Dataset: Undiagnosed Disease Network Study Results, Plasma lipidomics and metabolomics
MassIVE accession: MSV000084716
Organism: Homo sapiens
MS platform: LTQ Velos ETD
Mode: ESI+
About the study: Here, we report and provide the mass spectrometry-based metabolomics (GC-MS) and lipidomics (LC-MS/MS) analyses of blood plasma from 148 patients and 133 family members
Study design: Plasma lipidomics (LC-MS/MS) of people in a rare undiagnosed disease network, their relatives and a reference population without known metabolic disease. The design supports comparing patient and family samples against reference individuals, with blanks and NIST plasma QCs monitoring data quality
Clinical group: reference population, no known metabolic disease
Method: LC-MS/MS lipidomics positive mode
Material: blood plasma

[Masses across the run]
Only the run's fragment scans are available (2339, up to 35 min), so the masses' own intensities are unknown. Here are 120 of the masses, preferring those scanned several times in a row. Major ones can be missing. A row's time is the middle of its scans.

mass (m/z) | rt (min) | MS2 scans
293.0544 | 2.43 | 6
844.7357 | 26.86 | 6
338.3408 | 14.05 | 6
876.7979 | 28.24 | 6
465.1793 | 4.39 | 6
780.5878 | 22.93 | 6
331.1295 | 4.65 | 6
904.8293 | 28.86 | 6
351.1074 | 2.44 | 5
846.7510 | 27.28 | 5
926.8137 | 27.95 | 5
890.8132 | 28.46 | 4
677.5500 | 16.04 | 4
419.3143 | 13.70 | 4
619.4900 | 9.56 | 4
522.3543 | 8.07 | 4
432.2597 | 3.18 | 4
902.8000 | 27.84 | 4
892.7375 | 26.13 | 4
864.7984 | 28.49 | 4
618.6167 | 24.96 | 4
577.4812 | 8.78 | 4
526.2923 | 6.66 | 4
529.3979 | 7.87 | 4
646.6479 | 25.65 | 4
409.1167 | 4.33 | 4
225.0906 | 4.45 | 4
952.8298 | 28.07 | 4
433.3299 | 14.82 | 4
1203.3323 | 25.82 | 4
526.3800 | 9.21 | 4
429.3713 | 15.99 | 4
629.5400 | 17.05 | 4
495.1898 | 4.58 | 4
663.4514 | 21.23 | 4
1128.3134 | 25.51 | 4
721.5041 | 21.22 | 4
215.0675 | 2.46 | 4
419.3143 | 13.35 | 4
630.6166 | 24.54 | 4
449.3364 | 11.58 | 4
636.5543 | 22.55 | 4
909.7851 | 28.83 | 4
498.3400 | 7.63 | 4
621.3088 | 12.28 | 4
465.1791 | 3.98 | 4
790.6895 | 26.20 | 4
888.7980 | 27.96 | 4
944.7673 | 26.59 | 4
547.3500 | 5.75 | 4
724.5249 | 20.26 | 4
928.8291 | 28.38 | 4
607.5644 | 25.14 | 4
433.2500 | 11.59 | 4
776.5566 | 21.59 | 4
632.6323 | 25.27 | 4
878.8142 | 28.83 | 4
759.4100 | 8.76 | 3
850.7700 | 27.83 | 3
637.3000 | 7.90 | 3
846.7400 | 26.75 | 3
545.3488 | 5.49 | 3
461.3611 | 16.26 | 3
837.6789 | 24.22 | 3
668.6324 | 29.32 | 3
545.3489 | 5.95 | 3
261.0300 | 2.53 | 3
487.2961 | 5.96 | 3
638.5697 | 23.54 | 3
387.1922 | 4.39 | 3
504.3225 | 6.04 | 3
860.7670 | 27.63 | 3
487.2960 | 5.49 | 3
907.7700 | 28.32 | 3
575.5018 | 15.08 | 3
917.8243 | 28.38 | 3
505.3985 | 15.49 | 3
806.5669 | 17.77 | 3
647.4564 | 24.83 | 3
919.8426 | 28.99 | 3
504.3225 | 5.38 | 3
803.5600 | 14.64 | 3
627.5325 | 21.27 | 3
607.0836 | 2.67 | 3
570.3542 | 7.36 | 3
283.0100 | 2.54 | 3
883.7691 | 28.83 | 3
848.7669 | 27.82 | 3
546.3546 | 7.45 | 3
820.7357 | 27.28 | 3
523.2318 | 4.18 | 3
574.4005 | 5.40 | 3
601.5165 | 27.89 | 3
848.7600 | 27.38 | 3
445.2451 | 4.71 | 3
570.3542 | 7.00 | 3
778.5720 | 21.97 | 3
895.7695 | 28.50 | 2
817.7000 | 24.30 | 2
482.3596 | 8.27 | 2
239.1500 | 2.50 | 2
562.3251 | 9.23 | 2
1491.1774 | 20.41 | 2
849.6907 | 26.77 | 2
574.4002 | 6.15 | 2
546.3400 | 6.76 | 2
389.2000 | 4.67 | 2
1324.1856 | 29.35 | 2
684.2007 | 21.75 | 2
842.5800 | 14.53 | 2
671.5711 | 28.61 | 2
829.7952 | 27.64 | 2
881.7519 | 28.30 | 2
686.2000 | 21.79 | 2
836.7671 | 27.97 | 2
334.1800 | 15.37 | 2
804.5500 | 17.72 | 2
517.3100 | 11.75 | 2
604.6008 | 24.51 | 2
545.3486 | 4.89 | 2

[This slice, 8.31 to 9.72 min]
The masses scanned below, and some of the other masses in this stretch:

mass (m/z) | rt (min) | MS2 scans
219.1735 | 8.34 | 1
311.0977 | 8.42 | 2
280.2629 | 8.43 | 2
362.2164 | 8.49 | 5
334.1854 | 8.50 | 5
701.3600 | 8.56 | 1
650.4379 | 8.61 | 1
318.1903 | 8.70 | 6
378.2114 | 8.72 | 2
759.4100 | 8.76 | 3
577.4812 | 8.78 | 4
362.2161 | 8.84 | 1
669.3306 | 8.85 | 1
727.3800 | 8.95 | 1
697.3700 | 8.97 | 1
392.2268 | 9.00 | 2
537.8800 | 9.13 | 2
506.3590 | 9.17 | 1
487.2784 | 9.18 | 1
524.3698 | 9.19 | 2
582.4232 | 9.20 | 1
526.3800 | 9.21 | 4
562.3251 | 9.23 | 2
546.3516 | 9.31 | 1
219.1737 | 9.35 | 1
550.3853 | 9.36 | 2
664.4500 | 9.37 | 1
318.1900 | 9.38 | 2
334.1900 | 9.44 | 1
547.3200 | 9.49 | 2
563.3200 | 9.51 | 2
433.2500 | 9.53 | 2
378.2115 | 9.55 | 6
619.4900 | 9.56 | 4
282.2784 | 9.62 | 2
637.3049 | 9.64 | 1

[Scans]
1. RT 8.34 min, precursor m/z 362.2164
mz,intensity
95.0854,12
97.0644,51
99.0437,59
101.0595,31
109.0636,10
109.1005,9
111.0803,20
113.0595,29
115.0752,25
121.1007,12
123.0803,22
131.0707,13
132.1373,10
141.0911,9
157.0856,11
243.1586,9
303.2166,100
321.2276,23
C17H32NO7+; most likely C17H28O7 as [M+NH4]+. No structure assigned. A better scan would help confirm this. (p = 0.75).
Annotated peaks:
- 303.2166 = C16H31O5+ loss of CHNO2
- 243.1586 = C13H23O4+
- 157.0856 = C8H13O3+
- 141.0911 = C8H13O2+
- 131.0707 = C6H11O3+
- 123.0803 = C8H11O+
- 121.1007 = C9H13+
- 115.0752 = C6H11O2+
- 113.0595 = C6H9O2+
- 111.0803 = C7H11O+
- 109.1005 = C8H13+
- 109.0636 = C7H9O+
- 101.0595 = C5H9O2+
- 99.0437 = C5H7O2+
- 97.0644 = C6H9O+
- 95.0854 = C7H11+

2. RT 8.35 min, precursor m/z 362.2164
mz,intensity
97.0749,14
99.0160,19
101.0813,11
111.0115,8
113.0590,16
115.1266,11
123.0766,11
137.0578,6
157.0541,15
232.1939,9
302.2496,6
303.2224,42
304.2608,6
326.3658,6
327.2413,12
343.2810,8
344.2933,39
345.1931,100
The ion is C17H32NO7+. A better scan would help confirm this.

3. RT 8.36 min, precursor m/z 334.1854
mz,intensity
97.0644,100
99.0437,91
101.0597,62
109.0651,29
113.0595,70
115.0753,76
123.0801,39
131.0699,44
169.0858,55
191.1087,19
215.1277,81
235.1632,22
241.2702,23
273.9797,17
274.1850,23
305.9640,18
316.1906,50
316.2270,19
Ion formula probably C15H28NO7+. This spectrum alone may not be enough to confirm it. (p = 0.77).
Annotated peaks:
- 215.1277 = C11H19O4+
- 169.0858 = C9H13O3+
- 131.0699 = C6H11O3+
- 123.0801 = C8H11O+
- 115.0753 = C6H11O2+
- 113.0595 = C6H9O2+
- 109.0651 = C7H9O+
- 101.0597 = C5H9O2+
- 99.0437 = C5H7O2+
- 97.0644 = C6H9O+

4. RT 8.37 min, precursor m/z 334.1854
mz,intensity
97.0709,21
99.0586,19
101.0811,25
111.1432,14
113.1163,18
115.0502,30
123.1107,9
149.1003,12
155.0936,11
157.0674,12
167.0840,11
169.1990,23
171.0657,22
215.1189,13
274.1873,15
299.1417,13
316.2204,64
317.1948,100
Small ions: 115.0502 C4H7N2O2+.

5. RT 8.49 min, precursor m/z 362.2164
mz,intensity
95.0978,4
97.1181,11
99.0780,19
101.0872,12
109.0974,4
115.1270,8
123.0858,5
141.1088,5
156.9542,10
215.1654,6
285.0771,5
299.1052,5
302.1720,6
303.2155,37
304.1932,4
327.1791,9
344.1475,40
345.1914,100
C17H32NO7+; most likely C17H28O7 as [M+NH4]+. No structure assigned. A better scan would help confirm this. (p = 0.75).
Annotated peaks:
- 345.1914 = C17H29O7+ loss of NH3
- 327.1791 = C17H27O6+ loss of H2O + NH3
- 303.2155 = C16H31O5+ loss of CHNO2

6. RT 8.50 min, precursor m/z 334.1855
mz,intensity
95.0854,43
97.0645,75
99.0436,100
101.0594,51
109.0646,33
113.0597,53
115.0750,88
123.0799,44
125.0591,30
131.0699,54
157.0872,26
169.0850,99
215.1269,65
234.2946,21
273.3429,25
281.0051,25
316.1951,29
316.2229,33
Ion formula probably C15H28NO7+. This spectrum alone may not be enough to confirm it. (p = 0.78).
Annotated peaks:
- 215.1269 = C11H19O4+
- 169.0850 = C9H13O3+
- 131.0699 = C6H11O3+
- 125.0591 = C7H9O2+
- 123.0799 = C8H11O+
- 115.0750 = C6H11O2+
- 113.0597 = C6H9O2+
- 109.0646 = C7H9O+
- 101.0594 = C5H9O2+
- 99.0436 = C5H7O2+
- 97.0645 = C6H9O+
- 95.0854 = C7H11+

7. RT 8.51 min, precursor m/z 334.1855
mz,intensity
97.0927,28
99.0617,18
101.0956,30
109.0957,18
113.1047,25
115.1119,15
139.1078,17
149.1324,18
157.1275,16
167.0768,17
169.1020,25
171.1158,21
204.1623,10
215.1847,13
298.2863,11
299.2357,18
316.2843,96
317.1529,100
Small ions: 115.1119 C7H15O+, 101.0956 C6H13O+.

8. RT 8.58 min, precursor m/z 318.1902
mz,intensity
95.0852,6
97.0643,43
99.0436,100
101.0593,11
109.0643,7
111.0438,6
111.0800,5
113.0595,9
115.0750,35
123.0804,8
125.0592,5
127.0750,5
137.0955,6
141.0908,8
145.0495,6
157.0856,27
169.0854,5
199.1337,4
C15H28NO6+; most likely C15H24O6 as [M+NH4]+. No structure assigned. (p = 0.88).
Ranked candidates for C15H24O6 [M+NH4]+:
- CC=COC1C(C2COC(C)(C)O2)OC2OC(C)(C)OC21, p=0.11
- something else, p=0.89
Annotated peaks:
- 169.0854 = C9H13O3+
- 157.0856 = C8H13O3+
- 145.0495 = C6H9O4+
- 141.0908 = C8H13O2+
- 137.0955 = C9H13O+
- 127.0750 = C7H11O2+
- 125.0592 = C7H9O2+
- 123.0804 = C8H11O+
- 115.0750 = C6H11O2+
- 113.0595 = C6H9O2+
- 111.0800 = C7H11O+
- 111.0438 = C6H7O2+
- 109.0643 = C7H9O+
- 101.0593 = C5H9O2+
- 99.0436 = C5H7O2+
- 97.0643 = C6H9O+
- 95.0852 = C7H11+

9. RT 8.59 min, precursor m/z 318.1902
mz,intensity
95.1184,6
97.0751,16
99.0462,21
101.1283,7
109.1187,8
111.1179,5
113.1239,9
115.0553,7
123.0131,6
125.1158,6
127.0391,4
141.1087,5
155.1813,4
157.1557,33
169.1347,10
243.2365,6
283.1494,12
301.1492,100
The ion is C15H28NO6+. A better scan would help confirm this.

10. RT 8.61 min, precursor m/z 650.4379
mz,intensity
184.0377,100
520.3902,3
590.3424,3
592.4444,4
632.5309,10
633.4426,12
Ion formula probably C33H65NO9P+. A better scan would help confirm this.

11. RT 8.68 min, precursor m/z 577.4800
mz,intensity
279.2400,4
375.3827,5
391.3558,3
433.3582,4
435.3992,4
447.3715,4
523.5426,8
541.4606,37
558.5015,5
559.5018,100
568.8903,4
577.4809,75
The ion is C36H65O5+. A better scan would help confirm this.

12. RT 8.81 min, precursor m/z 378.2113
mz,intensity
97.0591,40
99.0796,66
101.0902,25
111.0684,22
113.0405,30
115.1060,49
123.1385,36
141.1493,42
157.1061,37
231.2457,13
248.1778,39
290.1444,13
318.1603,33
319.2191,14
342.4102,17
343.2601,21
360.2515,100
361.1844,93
Ion formula probably C17H32NO8+. A better scan would help confirm this.

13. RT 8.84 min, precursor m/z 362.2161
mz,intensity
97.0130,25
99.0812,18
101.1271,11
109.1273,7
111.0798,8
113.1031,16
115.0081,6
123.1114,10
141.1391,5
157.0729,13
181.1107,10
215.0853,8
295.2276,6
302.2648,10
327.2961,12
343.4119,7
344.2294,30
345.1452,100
The ion is C17H32NO7+. A better scan would help confirm this.

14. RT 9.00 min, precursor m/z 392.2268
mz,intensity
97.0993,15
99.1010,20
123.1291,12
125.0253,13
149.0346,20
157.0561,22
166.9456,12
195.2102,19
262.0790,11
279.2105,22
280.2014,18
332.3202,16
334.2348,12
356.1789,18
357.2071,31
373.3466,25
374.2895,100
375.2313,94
Ion formula probably C18H34NO8+. A better scan would help confirm this.

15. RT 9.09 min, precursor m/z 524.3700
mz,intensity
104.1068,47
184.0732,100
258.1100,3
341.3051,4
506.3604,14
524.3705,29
Fragments are those of a lysophosphatidylcholine. Mass fits LPC 18:0, C26H54NO7P, as [M+H]+.
Annotated peaks:
- 524.3705 = C26H55NO7P+ (precursor)
- 506.3604 = C26H53NO6P+ loss of H2O
- 184.0732 = C5H15NO4P+
- 104.1068 = C5H14NO+

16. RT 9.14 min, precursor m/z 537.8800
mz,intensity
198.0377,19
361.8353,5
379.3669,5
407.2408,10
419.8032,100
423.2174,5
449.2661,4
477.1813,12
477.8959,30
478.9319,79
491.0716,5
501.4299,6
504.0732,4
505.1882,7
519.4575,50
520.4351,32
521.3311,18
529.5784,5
Reads as inorganic or metal-containing ion. A better scan would help confirm this. (p = 0.63)

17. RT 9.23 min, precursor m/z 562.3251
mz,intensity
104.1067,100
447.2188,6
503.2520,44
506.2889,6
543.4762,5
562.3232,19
Appears at about the same time as scan 15, and the two masses fit one molecule, C26H54NO7P, as [M+H]+ there and [M+K]+ here. Tentatively the lipid LPC 18:0 (C26H54NO7P, [M+K]+). (p = 0.68).
Annotated peaks:
- 562.3232 = C26H54KNO7P+ (precursor)
- 503.2520 = C23H45KO7P+ loss of C3H9N
- 104.1067 = C5H14NO+

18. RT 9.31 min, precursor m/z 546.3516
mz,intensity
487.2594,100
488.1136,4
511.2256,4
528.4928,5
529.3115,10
The ion is C26H54NNaO7P+. A better scan would help confirm this. Much of the strong signal is not assigned to this ion.

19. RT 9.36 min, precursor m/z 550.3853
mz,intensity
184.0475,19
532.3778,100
Ion formula probably C28H57NO7P+. A better scan would help confirm this.

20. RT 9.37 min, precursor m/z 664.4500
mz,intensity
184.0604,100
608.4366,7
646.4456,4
Ion formula probably C34H67NO9P+. (p = 0.79). Likely class: Glycerophospholipids. A better scan would help confirm this.
Annotated peaks:
- 184.0604 = C8H10NO4+

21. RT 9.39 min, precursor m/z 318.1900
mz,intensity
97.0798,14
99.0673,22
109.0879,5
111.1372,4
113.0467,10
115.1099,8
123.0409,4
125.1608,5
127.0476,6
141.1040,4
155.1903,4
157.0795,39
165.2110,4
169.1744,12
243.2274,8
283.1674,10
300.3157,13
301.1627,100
Ion formula probably C15H28NO6+. A better scan would help confirm this. (p = 0.82).
Annotated peaks:
- 301.1627 = C15H25O6+ loss of NH3

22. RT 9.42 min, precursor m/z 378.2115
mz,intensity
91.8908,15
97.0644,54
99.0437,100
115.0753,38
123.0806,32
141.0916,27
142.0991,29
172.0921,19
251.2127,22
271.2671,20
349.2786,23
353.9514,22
Candidate ion formulas, none certain: C17H32NO8+ 0.39. Small ions: 123.0806 C8H11O+, 115.0753 C6H11O2+, 99.0437 C5H7O2+, 97.0644 C6H9O+.

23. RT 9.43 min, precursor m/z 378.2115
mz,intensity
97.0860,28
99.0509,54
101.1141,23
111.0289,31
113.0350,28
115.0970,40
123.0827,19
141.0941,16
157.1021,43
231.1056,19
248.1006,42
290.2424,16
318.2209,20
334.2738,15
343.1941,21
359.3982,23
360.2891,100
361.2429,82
Small ions: 115.0970 C4H11N4+.

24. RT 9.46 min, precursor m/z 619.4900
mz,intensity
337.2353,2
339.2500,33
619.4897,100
Ion formula probably C36H68NaO6+. (p = 0.61).
Annotated peaks:
- 619.4897 = C36H68NaO6+ (precursor)
- 339.2500 = C18H36NaO4+

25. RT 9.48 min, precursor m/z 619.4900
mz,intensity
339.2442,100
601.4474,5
Ion formula probably C36H68NaO6+. A better scan would help confirm this.

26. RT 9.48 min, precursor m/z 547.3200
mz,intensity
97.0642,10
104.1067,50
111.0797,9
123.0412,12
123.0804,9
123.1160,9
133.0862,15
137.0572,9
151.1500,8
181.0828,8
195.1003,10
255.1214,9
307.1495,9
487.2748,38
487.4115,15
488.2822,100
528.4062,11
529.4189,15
Small ions: 133.0862 C6H13O3+, 123.1160 C9H15+, 123.0804 C8H11O+, 104.1067 C5H14NO+.

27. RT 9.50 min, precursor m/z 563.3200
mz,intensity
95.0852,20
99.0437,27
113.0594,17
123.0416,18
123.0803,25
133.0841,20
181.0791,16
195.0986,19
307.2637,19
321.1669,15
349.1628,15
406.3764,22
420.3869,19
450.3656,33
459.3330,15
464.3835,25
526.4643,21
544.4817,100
Small ions: 123.0803 C8H11O+, 113.0594 C6H9O2+, 99.0437 C5H7O2+, 95.0852 C7H11+.

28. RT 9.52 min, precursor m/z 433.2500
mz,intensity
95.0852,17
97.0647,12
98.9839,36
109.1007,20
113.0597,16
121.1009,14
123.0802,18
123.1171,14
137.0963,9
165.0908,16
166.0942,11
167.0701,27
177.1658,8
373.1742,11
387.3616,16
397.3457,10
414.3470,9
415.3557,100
Small ions: 167.0701 C9H11O3+, 137.0963 C9H13O+, 123.1171 C9H15+, 123.0802 C8H11O+, 121.1009 C9H13+, 113.0597 C6H9O2+, 109.1007 C8H13+, 97.0647 C6H9O+, 95.0852 C7H11+.

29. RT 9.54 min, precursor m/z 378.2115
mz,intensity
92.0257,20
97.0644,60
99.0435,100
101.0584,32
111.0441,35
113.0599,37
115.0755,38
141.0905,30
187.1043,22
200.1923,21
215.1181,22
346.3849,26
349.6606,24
Ion formula probably C17H32NO8+. This spectrum alone may not be enough to confirm it. (p = 0.65).
Annotated peaks:
- 141.0905 = C8H13O2+
- 115.0755 = C6H11O2+
- 113.0599 = C6H9O2+
- 111.0441 = C6H7O2+
- 99.0435 = C5H7O2+
- 97.0644 = C6H9O+
- 92.0257 = C6H4O+•

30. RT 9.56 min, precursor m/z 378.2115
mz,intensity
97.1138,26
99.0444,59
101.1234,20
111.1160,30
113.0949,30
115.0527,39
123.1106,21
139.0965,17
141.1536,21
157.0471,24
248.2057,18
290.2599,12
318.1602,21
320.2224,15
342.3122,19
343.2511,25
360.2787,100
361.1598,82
Small ions: 111.1160 C8H15+, 99.0444 C5H7O2+.

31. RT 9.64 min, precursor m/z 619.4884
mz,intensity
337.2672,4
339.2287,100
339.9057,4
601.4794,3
Ion formula probably C36H68NaO6+.

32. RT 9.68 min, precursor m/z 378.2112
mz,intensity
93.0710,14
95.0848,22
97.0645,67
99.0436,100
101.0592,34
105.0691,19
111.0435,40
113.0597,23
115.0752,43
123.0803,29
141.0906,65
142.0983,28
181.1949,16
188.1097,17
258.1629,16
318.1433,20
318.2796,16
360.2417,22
Ion formula probably C17H32NO8+. This spectrum alone may not be enough to confirm it. (p = 0.67).
Annotated peaks:
- 181.1949 = C13H25+
- 141.0906 = C8H13O2+
- 123.0803 = C8H11O+
- 115.0752 = C6H11O2+
- 113.0597 = C6H9O2+
- 111.0435 = C6H7O2+
- 105.0691 = C8H9+
- 101.0592 = C5H9O2+
- 99.0436 = C5H7O2+
- 97.0645 = C6H9O+
- 95.0848 = C7H11+

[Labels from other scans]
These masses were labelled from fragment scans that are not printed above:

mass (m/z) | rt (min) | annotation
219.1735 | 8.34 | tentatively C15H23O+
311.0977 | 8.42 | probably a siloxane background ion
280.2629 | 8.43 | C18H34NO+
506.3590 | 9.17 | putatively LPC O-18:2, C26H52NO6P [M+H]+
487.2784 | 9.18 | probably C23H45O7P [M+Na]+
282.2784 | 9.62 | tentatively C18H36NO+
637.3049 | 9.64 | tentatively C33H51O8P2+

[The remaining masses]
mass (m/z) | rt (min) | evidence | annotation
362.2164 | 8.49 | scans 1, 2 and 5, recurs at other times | probably C17H28O7 [M+NH4]+ (perhaps background, or a peak's tail)
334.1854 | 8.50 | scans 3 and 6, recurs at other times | tentatively C15H28NO7+ (perhaps background, or a peak's tail)
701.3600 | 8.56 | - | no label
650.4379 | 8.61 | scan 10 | tentatively C33H65NO9P+
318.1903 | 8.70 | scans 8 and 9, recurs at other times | probably C15H24O6 [M+NH4]+ (perhaps background, or a peak's tail)
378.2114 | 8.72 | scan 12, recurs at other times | tentatively C17H32NO8+ (perhaps background, or a peak's tail)
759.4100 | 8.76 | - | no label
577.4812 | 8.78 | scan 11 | probably C36H65O5+
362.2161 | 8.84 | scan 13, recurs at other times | probably C17H32NO7+ (perhaps background, or a peak's tail)
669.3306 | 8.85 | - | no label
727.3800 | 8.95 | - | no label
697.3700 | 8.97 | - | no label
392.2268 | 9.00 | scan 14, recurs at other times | tentatively C18H34NO8+ (perhaps background, or a peak's tail)
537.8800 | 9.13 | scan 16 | probably an inorganic or metal-containing ion
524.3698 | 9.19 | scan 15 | LPC 18:0, C26H54NO7P [M+H]+
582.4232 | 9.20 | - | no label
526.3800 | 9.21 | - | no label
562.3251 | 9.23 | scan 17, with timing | probably [M+K]+ of the molecule that gives 524.3698 (LPC 18:0)
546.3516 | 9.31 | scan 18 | probably C26H54NNaO7P+ (the spectrum may be mixed)
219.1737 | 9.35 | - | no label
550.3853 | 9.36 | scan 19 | tentatively C28H57NO7P+
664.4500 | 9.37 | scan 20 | tentatively C34H67NO9P+
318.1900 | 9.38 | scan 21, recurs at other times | tentatively C15H28NO6+ (perhaps background, or a peak's tail)
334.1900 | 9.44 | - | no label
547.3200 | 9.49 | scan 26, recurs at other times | no label (perhaps background, or a peak's tail)
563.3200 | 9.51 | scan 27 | no label
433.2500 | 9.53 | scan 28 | no label
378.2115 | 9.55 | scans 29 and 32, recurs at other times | tentatively C17H32NO8+ (perhaps background, or a peak's tail)
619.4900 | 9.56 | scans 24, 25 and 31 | tentatively C36H68NaO6+

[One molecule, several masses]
- At 9.19 min, 2 masses probably come from one molecule, LPC 18:0 (C26H54NO7P): 524.3698 [M+H]+ and 562.3251 [M+K]+.